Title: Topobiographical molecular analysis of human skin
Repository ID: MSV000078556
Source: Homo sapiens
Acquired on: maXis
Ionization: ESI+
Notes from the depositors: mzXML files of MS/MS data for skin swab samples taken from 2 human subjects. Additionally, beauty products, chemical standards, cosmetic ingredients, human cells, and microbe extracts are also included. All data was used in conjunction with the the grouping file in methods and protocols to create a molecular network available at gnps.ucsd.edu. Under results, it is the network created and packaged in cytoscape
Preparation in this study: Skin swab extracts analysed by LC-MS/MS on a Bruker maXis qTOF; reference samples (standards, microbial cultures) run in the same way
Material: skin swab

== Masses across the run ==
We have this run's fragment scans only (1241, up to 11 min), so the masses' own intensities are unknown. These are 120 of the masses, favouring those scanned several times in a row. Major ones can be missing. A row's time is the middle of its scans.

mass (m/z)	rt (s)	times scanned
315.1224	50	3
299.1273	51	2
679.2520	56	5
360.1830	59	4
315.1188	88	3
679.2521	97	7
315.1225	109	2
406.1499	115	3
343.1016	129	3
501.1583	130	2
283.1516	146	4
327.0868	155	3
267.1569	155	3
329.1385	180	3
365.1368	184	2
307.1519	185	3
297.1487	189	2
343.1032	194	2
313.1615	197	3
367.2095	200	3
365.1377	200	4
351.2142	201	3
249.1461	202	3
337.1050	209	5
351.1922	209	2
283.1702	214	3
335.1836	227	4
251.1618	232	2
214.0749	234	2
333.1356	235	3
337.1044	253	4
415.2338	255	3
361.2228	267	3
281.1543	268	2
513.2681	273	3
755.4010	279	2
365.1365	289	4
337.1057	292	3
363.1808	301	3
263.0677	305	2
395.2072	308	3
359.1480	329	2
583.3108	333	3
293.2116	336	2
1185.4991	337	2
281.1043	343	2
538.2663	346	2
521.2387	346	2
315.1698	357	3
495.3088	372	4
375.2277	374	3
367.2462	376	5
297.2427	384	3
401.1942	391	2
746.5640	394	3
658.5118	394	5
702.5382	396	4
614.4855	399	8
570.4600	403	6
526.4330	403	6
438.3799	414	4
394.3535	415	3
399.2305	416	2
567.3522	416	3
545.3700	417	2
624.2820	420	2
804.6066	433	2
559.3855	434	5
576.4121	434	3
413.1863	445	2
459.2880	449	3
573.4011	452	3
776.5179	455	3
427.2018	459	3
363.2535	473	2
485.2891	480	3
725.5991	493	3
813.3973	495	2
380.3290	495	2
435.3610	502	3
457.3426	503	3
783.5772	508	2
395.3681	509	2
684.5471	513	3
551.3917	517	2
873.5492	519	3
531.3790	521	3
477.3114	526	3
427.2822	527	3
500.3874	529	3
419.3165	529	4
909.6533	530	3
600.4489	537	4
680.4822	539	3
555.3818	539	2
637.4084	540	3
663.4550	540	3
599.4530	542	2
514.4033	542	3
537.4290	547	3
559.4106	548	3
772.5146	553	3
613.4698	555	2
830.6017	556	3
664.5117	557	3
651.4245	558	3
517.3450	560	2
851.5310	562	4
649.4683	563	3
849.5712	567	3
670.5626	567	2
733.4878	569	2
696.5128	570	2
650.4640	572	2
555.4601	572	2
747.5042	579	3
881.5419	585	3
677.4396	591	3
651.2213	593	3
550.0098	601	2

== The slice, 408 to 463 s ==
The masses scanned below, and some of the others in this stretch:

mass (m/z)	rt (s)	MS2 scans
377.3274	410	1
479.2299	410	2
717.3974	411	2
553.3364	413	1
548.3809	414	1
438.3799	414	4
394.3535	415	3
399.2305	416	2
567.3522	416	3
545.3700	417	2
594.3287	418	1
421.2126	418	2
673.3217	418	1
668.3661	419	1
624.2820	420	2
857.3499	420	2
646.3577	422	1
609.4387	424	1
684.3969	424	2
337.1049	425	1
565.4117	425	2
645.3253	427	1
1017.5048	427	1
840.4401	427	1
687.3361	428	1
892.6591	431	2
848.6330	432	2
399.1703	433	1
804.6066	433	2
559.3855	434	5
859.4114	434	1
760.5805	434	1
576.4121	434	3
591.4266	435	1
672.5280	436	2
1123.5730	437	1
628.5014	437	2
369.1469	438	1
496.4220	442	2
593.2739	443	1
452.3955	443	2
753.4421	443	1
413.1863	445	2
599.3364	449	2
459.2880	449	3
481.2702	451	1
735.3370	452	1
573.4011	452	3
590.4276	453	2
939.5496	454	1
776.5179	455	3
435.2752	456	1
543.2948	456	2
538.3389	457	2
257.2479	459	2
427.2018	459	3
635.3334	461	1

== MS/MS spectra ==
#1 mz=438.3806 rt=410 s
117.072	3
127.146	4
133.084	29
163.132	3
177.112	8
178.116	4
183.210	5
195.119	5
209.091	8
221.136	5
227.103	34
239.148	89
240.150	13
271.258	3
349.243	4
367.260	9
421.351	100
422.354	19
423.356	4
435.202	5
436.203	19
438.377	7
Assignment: C23H52NO6+; most likely C23H48O6 as [M+NH4]+. No structure assigned. (p = 0.75).
Ranked candidates for C23H48O6 [M+NH4]+:
- 14% 2-[2-[2-[2-(2-tridecoxyethoxy)ethoxy]ethoxy]ethoxy]ethanol, CCCCCCCCCCCCCOCCOCCOCCOCCOCCO
- 4% CC(C)CCCCCCCCCCOCCOCCOCCOCCOCCO
- 82% none of these
Peak formulas, by exact mass:
- 183.210 = C13H27+
- 239.148 = C10H23O6+
- 421.351 = C23H49O6+
- 438.377 = precursor

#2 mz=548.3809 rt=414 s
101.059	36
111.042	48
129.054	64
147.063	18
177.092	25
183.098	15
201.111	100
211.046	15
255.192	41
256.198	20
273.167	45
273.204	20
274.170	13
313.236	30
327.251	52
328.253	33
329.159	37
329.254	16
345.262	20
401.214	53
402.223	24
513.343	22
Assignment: C28H54NO9+; most likely C28H50O9 as [M+NH4]+. No structure assigned. (p = 0.88). Class: Fatty Acyls. This scan alone may not settle the call.
Peak formulas, by exact mass:
- 101.059 = C5H9O2+
- 111.042 = C6H7O2+
- 129.054 = C6H9O3+
- 147.063 = C6H11O4+
- 177.092 = C11H13O2+
- 201.111 = C10H17O4+
- 255.192 = C15H27O3+
- 273.167 = C14H25O5+
- 273.204 = C15H29O4+
- 313.236 = C18H33O4+
- 327.251 = C19H35O4+
- 345.262 = C19H37O5+
- 513.343 = C28H49O8+

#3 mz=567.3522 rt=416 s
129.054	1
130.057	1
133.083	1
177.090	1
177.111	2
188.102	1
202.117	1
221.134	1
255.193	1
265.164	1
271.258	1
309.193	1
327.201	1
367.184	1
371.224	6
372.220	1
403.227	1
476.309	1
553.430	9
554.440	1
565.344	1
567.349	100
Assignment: Best ion formula, uncertain: C29H52NaO9+. This ion alone may not settle the call.

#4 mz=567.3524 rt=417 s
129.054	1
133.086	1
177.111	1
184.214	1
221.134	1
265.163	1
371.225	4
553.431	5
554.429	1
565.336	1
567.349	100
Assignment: C29H52NaO9+; most likely C29H52O9 as [M+Na]+. No structure assigned. This ion alone may not settle the call. (p = 0.72).
Peak formulas, by exact mass:
- 129.054 = C6H9O3+
- 133.086 = C6H13O3+
- 177.111 = C8H17O4+
- 265.163 = C12H25O6+
- 371.225 = C16H35O9+
- 567.349 = precursor

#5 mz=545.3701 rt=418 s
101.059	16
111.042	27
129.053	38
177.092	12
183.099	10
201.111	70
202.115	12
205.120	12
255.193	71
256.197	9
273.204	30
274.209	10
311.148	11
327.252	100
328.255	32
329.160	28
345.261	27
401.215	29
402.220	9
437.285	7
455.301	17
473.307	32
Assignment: Appears at about the same time as scan 4, and the two masses fit one molecule, C29H52O9, as [M+Na]+ there and [M+H]+ here. So this ion is probably C29H53O9+.
Peak formulas, by exact mass:
- 101.059 = C5H9O2+
- 111.042 = C6H7O2+
- 129.053 = C6H9O3+
- 177.092 = C11H13O2+
- 183.099 = C10H15O3+
- 201.111 = C10H17O4+
- 205.120 = C13H17O2+
- 255.193 = C15H27O3+
- 273.204 = C15H29O4+
- 327.252 = C19H35O4+
- 329.160 = C16H25O7+
- 345.261 = C19H37O5+
- 401.215 = C20H33O8+
- 455.301 = C25H43O7+
- 473.307 = C25H45O8+

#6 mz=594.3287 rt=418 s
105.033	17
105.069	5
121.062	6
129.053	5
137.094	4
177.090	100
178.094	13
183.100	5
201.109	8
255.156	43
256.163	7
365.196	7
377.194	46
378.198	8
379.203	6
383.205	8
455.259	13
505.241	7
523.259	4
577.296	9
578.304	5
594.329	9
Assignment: Best ion formula, uncertain: C31H48NO10+. (p = 0.59).
Peak formulas, by exact mass:
- 105.033 = C7H5O+
- 105.069 = C8H9+
- 121.062 = C8H9O+
- 129.053 = C6H9O3+
- 177.090 = C11H13O2+
- 183.100 = C10H15O3+
- 201.109 = C10H17O4+
- 255.156 = C14H23O4+
- 365.196 = C20H29O6+
- 377.194 = C21H29O6+
- 383.205 = C20H31O7+
- 455.259 = C24H39O8+
- 505.241 = C27H37O9+
- 577.296 = C31H45O10+
- 594.329 = precursor

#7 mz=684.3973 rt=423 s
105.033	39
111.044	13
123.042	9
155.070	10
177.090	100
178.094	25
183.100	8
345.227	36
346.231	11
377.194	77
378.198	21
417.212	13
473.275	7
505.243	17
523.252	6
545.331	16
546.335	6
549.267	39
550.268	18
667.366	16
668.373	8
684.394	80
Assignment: C35H58NO12+; most likely C35H54O12 as [M+NH4]+. No structure assigned. (p = 0.82).
Peak formulas, by exact mass:
- 105.033 = C7H5O+
- 111.044 = C6H7O2+
- 123.042 = C7H7O2+
- 155.070 = C8H11O3+
- 177.090 = C11H13O2+
- 183.100 = C10H15O3+
- 345.227 = C18H33O6+
- 377.194 = C21H29O6+
- 473.275 = C24H41O9+
- 523.252 = C27H39O10+
- 545.331 = C28H49O10+
- 667.366 = C35H55O12+
- 684.394 = precursor

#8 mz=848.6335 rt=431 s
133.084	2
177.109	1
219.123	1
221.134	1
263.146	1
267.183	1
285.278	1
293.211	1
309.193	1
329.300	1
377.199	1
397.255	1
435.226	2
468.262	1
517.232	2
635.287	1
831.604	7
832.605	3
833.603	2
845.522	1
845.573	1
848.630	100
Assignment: [M+NH4]+ of C42H86O15; a weak lead is CCCCCCCCCCCCCCOCCOCCOCCOCCOCCOCCOCCOCCOCCOCCOCCOCCOCCOCCO or something close to it. (p = 0.51). Class: Organooxygen compounds.
Ranked candidates for C42H86O15 [M+NH4]+:
- 45% CCCCCCCCCCCCCCOCCOCCOCCOCCOCCOCCOCCOCCOCCOCCOCCOCCOCCOCCO
- 55% none of these
Peak formulas, by exact mass:
- 133.084 = C6H13O3+
- 177.109 = C8H17O4+
- 219.123 = C10H19O5+
- 263.146 = C12H23O6+
- 285.278 = C18H37O2+
- 293.211 = C18H29O3+
- 329.300 = C20H41O3+
- 831.604 = C42H87O15+
- 848.630 = precursor

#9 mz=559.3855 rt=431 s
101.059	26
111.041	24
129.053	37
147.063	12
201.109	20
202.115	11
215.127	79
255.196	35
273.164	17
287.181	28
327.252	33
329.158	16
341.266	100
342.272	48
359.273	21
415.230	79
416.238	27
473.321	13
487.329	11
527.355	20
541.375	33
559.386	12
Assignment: C30H55O9+; most likely C30H54O9 as [M+H]+. No structure assigned. (p = 0.77).
Peak formulas, by exact mass:
- 101.059 = C5H9O2+
- 129.053 = C6H9O3+
- 147.063 = C6H11O4+
- 201.109 = C10H17O4+
- 215.127 = C11H19O4+
- 255.196 = C15H27O3+
- 273.164 = C21H21+
- 327.252 = C19H35O4+
- 329.158 = C16H25O7+
- 341.266 = C20H37O4+
- 359.273 = C20H39O5+
- 415.230 = C21H35O8+
- 473.321 = C29H45O5+
- 487.329 = C26H47O8+
- 527.355 = C29H51O8+
- 541.375 = C30H53O8+
- 559.386 = precursor

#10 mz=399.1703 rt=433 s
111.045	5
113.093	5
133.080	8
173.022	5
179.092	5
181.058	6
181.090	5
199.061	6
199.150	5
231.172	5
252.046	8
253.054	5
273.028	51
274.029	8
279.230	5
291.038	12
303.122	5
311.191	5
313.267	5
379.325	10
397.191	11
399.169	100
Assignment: Best ion formula, uncertain: C21H29NaO4P+. This ion alone may not settle the call.

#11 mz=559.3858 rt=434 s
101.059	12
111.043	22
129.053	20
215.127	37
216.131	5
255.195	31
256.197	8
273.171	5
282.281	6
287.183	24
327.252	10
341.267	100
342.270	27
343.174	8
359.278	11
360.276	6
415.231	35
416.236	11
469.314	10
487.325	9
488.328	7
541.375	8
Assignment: C30H55O9+; most likely C30H54O9 as [M+H]+. No structure assigned. (p = 0.78).
Peak formulas, by exact mass:
- 101.059 = C5H9O2+
- 111.043 = C6H7O2+
- 129.053 = C6H9O3+
- 215.127 = C11H19O4+
- 255.195 = C15H27O3+
- 273.171 = C14H25O5+
- 287.183 = C15H27O5+
- 327.252 = C19H35O4+
- 341.267 = C20H37O4+
- 343.174 = C17H27O7+
- 359.278 = C20H39O5+
- 415.231 = C21H35O8+
- 469.314 = C26H45O7+
- 487.325 = C26H47O8+
- 541.375 = C30H53O8+

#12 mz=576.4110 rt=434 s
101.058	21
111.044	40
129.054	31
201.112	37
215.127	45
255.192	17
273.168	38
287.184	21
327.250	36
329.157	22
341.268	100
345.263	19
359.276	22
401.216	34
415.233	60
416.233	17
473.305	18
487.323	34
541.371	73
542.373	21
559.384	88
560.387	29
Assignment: Comes out with scan 9, and together they fit one molecule, C30H54O9, as [M+H]+ there and [M+NH4]+ here. The ion is then C30H58NO9+.
Peak formulas, by exact mass:
- 101.058 = C5H9O2+
- 111.044 = C6H7O2+
- 129.054 = C6H9O3+
- 201.112 = C10H17O4+
- 215.127 = C11H19O4+
- 255.192 = C15H27O3+
- 273.168 = C14H25O5+
- 287.184 = C15H27O5+
- 327.250 = C19H35O4+
- 341.268 = C20H37O4+
- 345.263 = C19H37O5+
- 359.276 = C20H39O5+
- 473.305 = C25H45O8+
- 487.323 = C26H47O8+
- 541.371 = C30H53O8+
- 559.384 = C30H55O9+

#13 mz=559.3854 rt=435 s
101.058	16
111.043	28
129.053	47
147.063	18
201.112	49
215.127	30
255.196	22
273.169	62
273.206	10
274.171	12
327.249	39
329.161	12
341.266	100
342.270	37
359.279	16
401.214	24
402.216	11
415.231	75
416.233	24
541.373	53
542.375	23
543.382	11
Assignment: C30H55O9+; most likely C30H54O9 as [M+H]+. No structure assigned. (p = 0.78).
Peak formulas, by exact mass:
- 101.058 = C5H9O2+
- 111.043 = C6H7O2+
- 129.053 = C6H9O3+
- 147.063 = C6H11O4+
- 201.112 = C10H17O4+
- 215.127 = C11H19O4+
- 255.196 = C15H27O3+
- 273.169 = C14H25O5+
- 273.206 = C15H29O4+
- 327.249 = C19H35O4+
- 329.161 = C16H25O7+
- 341.266 = C20H37O4+
- 359.279 = C20H39O5+
- 401.214 = C20H33O8+
- 415.231 = C21H35O8+
- 541.373 = C30H53O8+

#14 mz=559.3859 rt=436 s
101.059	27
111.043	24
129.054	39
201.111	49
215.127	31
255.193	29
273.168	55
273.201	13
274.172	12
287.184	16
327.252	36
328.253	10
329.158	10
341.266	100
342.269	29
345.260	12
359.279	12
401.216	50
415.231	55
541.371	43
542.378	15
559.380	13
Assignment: C30H55O9+; most likely C30H54O9 as [M+H]+. No structure assigned. (p = 0.77).
Peak formulas, by exact mass:
- 101.059 = C5H9O2+
- 111.043 = C6H7O2+
- 129.054 = C6H9O3+
- 201.111 = C10H17O4+
- 215.127 = C11H19O4+
- 255.193 = C15H27O3+
- 273.168 = C14H25O5+
- 287.184 = C15H27O5+
- 327.252 = C19H35O4+
- 329.158 = C16H25O7+
- 341.266 = C20H37O4+
- 345.260 = C19H37O5+
- 359.279 = C20H39O5+
- 401.216 = C20H33O8+
- 415.231 = C21H35O8+
- 541.371 = C30H53O8+
- 559.380 = precursor

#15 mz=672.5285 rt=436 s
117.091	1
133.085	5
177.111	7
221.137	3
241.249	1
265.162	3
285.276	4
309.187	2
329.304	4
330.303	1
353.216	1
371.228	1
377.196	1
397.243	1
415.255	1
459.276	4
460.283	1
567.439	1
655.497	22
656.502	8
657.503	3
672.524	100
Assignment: [M+NH4]+ of C34H70O11; a weak lead is CCCCCCCCCCCCCCOCCOCCOCCOCCOCCOCCOCCOCCOCCOCCO or something close to it. (p = 0.53). Class: Organooxygen compounds.
Peak formulas, by exact mass:
- 117.091 = C6H13O2+
- 133.085 = C6H13O3+
- 177.111 = C8H17O4+
- 221.137 = C10H21O5+
- 265.162 = C12H25O6+
- 285.276 = C18H37O2+
- 309.187 = C14H29O7+
- 329.304 = C20H41O3+
- 459.276 = C20H43O11+
- 567.439 = C30H63O9+
- 655.497 = C34H71O11+
- 672.524 = precursor

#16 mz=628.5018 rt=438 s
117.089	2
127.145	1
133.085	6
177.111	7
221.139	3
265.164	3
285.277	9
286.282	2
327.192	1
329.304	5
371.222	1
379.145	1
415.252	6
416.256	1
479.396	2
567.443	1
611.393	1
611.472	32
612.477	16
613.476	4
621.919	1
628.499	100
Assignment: [M+NH4]+ of C32H66O10; a weak lead is CCCCCCCCCCCCCCOCCOCCOCCOCCOCCOCCOCCOCCOCCO or something close to it. (p = 0.51). Class: Organooxygen compounds.
Peak formulas, by exact mass:
- 117.089 = C6H13O2+
- 133.085 = C6H13O3+
- 177.111 = C8H17O4+
- 221.139 = C10H21O5+
- 265.164 = C12H25O6+
- 285.277 = C18H37O2+
- 329.304 = C20H41O3+
- 415.252 = C18H39O10+
- 479.396 = C26H55O7+
- 611.472 = C32H67O10+
- 628.499 = precursor

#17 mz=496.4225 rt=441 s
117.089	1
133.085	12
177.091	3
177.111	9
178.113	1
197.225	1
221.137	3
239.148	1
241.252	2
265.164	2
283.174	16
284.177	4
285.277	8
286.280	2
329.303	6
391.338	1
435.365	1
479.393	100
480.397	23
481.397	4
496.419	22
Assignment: [M+NH4]+ of C26H54O7; a weak lead is 3,6,9,12,15,18-Hexaoxadotriacontan-1-ol, CCCCCCCCCCCCCCOCCOCCOCCOCCOCCOCCO or something close to it. (p = 0.66). Class: Organooxygen compounds.
Peak formulas, by exact mass:
- 283.174 = C12H27O7+
- 479.393 = C26H55O7+
- 496.419 = precursor

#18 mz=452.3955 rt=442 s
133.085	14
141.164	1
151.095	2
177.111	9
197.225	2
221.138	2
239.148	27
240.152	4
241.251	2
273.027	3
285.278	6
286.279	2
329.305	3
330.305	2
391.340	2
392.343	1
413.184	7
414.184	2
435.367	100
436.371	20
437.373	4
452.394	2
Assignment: [M+NH4]+ of C24H50O6; a weak lead is CCCCCCCCCCCCCCOCCOCCOCCOCCOCCO or something close to it. (p = 0.64).
Peak formulas, by exact mass:
- 239.148 = C10H23O6+
- 435.367 = C24H51O6+
- 452.394 = precursor

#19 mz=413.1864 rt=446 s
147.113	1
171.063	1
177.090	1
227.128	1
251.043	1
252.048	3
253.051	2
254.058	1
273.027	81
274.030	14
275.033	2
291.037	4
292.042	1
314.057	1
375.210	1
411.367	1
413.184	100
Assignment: Tentatively Isodecyl diphenyl phosphate, CC(C)CCCCCCCOP(=O)(Oc1ccccc1)Oc1ccccc1 (C22H31O4P, [M+Na]+). (p = 0.57). Class: Organic phosphoric acids and derivatives.
Ranked candidates for C22H31O4P [M+Na]+:
- 57% Isodecyl diphenyl phosphate, CC(C)CCCCCCCOP(=O)(Oc1ccccc1)Oc1ccccc1
- 10% decyl diphenyl phosphate, CCCCCCCCCCOP(=O)(Oc1ccccc1)Oc1ccccc1
- 3% 3,7-dimethyloctyl diphenyl phosphate, CC(C)CCCC(C)CCOP(=O)(Oc1ccccc1)Oc1ccccc1
- 30% none of these
Peak formulas, by exact mass:
- 273.027 = C12H11NaO4P+
- 413.184 = precursor

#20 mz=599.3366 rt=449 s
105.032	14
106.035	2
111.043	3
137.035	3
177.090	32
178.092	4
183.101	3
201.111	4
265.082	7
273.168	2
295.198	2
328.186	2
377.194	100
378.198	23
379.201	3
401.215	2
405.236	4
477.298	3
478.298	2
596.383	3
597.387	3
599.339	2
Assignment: Best ion formula, uncertain: C26H56NaO11S+. This ion alone may not settle the call. (p = 0.51).
Peak formulas, by exact mass:
- 105.032 = C7H5O+
- 177.090 = C11H13O2+
- 377.194 = C16H34NaO6S+
- 599.339 = precursor

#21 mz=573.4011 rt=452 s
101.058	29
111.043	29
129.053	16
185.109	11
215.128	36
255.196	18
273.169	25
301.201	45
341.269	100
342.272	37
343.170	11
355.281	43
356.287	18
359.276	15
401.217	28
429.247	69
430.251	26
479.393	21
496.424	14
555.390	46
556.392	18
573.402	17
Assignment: C31H57O9+; most likely C31H56O9 as [M+H]+. No structure assigned. (p = 0.77).
Peak formulas, by exact mass:
- 101.058 = C5H9O2+
- 111.043 = C6H7O2+
- 129.053 = C6H9O3+
- 215.128 = C11H19O4+
- 255.196 = C15H27O3+
- 273.169 = C14H25O5+
- 301.201 = C16H29O5+
- 341.269 = C20H37O4+
- 343.170 = C17H27O7+
- 355.281 = C21H39O4+
- 359.276 = C20H39O5+
- 401.217 = C20H33O8+
- 429.247 = C22H37O8+
- 555.390 = C31H55O8+
- 573.402 = precursor

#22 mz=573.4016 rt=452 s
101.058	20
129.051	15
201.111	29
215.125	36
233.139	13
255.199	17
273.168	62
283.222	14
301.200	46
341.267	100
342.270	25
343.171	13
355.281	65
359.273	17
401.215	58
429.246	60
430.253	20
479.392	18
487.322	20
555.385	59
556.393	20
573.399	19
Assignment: C31H57O9+; most likely C31H56O9 as [M+H]+. No structure assigned. (p = 0.76).
Peak formulas, by exact mass:
- 101.058 = C5H9O2+
- 201.111 = C10H17O4+
- 215.125 = C11H19O4+
- 233.139 = C11H21O5+
- 273.168 = C14H25O5+
- 283.222 = C17H31O3+
- 301.200 = C16H29O5+
- 341.267 = C20H37O4+
- 343.171 = C17H27O7+
- 355.281 = C21H39O4+
- 359.273 = C20H39O5+
- 401.215 = C20H33O8+
- 429.246 = C22H37O8+
- 487.322 = C26H47O8+
- 555.385 = C31H55O8+
- 573.399 = precursor

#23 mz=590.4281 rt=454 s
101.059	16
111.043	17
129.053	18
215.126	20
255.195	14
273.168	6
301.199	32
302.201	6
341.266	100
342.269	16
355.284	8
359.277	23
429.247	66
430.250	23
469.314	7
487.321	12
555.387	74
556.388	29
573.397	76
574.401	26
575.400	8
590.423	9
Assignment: Comes out with scan 21, and together they fit one molecule, C31H56O9, as [M+H]+ there and [M+NH4]+ here. That would make the ion C31H60NO9+.
Peak formulas, by exact mass:
- 101.059 = C5H9O2+
- 111.043 = C6H7O2+
- 129.053 = C6H9O3+
- 215.126 = C11H19O4+
- 255.195 = C15H27O3+
- 273.168 = C14H25O5+
- 301.199 = C16H29O5+
- 341.266 = C20H37O4+
- 355.284 = C21H39O4+
- 359.277 = C20H39O5+
- 487.321 = C26H47O8+
- 555.387 = C31H55O8+
- 573.397 = C31H57O9+
- 590.423 = precursor

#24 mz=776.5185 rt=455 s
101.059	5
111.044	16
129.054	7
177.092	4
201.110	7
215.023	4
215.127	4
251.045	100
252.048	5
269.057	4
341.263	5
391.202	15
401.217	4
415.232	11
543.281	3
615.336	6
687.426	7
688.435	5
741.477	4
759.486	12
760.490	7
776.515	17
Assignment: Best ion formula, uncertain: C40H74NO13+. This scan alone may not settle the call. (p = 0.61).
Peak formulas, by exact mass:
- 101.059 = C5H9O2+
- 111.044 = C6H7O2+
- 129.054 = C6H9O3+
- 177.092 = C11H13O2+
- 201.110 = C10H17O4+
- 215.127 = C11H19O4+
- 341.263 = C20H37O4+
- 391.202 = C29H27O+
- 415.232 = C21H35O8+
- 687.426 = C36H63O12+
- 688.435 = C39H62NO9+
- 759.486 = C40H71O13+
- 776.515 = precursor

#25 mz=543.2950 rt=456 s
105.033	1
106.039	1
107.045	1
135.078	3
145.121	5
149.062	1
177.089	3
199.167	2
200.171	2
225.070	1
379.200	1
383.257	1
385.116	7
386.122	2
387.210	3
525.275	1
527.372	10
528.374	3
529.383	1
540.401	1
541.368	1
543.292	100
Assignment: Best ion formula, uncertain: C29H44NaO8+. This ion alone may not settle the call.

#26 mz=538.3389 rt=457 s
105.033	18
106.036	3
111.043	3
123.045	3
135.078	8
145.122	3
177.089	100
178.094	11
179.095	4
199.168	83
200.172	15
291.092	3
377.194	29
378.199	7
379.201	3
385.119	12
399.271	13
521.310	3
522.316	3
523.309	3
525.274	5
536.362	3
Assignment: C29H48NO8+; most likely C29H44O8 as [M+NH4]+. No structure assigned. (p = 0.85).
Peak formulas, by exact mass:
- 105.033 = C7H5O+
- 135.078 = C9H11O+
- 177.089 = C11H13O2+
- 199.168 = C12H23O2+
- 377.194 = C21H29O6+
- 399.271 = C22H39O6+

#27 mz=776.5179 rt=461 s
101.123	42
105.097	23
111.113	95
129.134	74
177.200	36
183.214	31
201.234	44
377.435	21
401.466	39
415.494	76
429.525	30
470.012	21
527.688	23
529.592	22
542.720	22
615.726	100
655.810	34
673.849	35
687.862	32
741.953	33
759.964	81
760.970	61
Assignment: Best ion formula, uncertain: C40H74NO13+. This scan alone may not settle the call. Some main peaks are unassigned, so the spectrum may be mixed.

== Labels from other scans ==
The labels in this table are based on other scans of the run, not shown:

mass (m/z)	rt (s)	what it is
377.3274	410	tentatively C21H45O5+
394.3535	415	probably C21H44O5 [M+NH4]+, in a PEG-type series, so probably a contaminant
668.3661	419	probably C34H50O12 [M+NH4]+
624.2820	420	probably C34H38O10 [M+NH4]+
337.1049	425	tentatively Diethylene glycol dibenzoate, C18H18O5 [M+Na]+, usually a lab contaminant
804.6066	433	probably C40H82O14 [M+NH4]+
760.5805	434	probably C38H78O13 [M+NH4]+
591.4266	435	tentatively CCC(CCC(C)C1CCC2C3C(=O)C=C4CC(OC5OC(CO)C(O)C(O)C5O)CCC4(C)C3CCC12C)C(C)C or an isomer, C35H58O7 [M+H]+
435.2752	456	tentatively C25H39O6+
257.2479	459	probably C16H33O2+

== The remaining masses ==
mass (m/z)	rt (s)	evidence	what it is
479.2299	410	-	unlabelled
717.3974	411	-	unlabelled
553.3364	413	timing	probably [M+Na]+ of the molecule that gives 548.3809 (C28H50O9)
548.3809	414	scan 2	probably C28H50O9 [M+NH4]+
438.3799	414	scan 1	probably C23H48O6 [M+NH4]+, in a PEG-type series, so probably a contaminant
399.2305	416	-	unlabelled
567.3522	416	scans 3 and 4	probably C29H52O9 [M+Na]+
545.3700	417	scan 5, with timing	probably [M+H]+ of the molecule that gives 567.3522 (C29H52O9)
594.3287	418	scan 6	tentatively C31H48NO10+
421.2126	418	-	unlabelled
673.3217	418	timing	probably [M+Na]+ of the molecule that gives 668.3661 (C34H50O12)
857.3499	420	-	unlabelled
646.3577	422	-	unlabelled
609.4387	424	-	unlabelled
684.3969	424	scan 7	probably C35H54O12 [M+NH4]+
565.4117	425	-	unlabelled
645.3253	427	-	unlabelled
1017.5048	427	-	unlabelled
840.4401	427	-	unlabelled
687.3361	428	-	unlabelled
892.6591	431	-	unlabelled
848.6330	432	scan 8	tentatively CCCCCCCCCCCCCCOCCOCCOCCOCCOCCOCCOCCOCCOCCOCCOCCOCCOCCOCCO or an isomer, C42H86O15 [M+NH4]+, usually a lab contaminant
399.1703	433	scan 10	tentatively C21H29NaO4P+
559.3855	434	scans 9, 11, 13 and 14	probably C30H54O9 [M+H]+
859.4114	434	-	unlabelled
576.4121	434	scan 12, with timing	probably [M+NH4]+ of the molecule that gives 559.3855 (C30H54O9)
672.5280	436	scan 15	tentatively CCCCCCCCCCCCCCOCCOCCOCCOCCOCCOCCOCCOCCOCCOCCO or an isomer, C34H70O11 [M+NH4]+, usually a lab contaminant
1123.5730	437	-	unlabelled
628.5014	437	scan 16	tentatively CCCCCCCCCCCCCCOCCOCCOCCOCCOCCOCCOCCOCCOCCO or an isomer, C32H66O10 [M+NH4]+, usually a lab contaminant
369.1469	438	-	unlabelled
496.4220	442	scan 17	tentatively 3,6,9,12,15,18-Hexaoxadotriacontan-1-ol or an isomer, C26H54O7 [M+NH4]+, usually a lab contaminant
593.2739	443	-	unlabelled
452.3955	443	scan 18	tentatively CCCCCCCCCCCCCCOCCOCCOCCOCCOCCO or an isomer, C24H50O6 [M+NH4]+, usually a lab contaminant
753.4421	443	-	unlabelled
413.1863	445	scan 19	tentatively Isodecyl diphenyl phosphate, C22H31O4P [M+Na]+, usually a lab contaminant
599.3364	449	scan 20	tentatively C26H56NaO11S+
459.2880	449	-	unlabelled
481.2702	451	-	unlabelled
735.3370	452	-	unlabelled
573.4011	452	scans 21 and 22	probably C31H56O9 [M+H]+
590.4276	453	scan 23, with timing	probably [M+NH4]+ of the molecule that gives 573.4011 (C31H56O9)
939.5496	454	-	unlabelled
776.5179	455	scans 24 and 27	tentatively C40H74NO13+
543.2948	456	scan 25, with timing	probably [M+Na]+ of the molecule that gives 538.3389 (C29H44O8)
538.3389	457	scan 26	probably C29H44O8 [M+NH4]+
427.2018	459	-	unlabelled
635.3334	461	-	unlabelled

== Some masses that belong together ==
- At 414 s, 2 masses probably come from one molecule, C28H50O9: 548.3809 [M+NH4]+ and 553.3364 [M+Na]+.
- At 416 s, 2 masses probably come from one molecule, C29H52O9: 567.3522 [M+Na]+ and 545.3700 [M+H]+.
- At 419 s, 2 masses probably come from one molecule, C34H50O12: 668.3661 [M+NH4]+ and 673.3217 [M+Na]+.
- At 434 s, 2 masses probably come from one molecule, C30H54O9: 559.3855 [M+H]+ and 576.4121 [M+NH4]+.
- At 452 s, 2 masses probably come from one molecule, C31H56O9: 573.4011 [M+H]+ and 590.4276 [M+NH4]+.
- At 457 s, 2 masses probably come from one molecule, C29H44O8: 538.3389 [M+NH4]+ and 543.2948 [M+Na]+.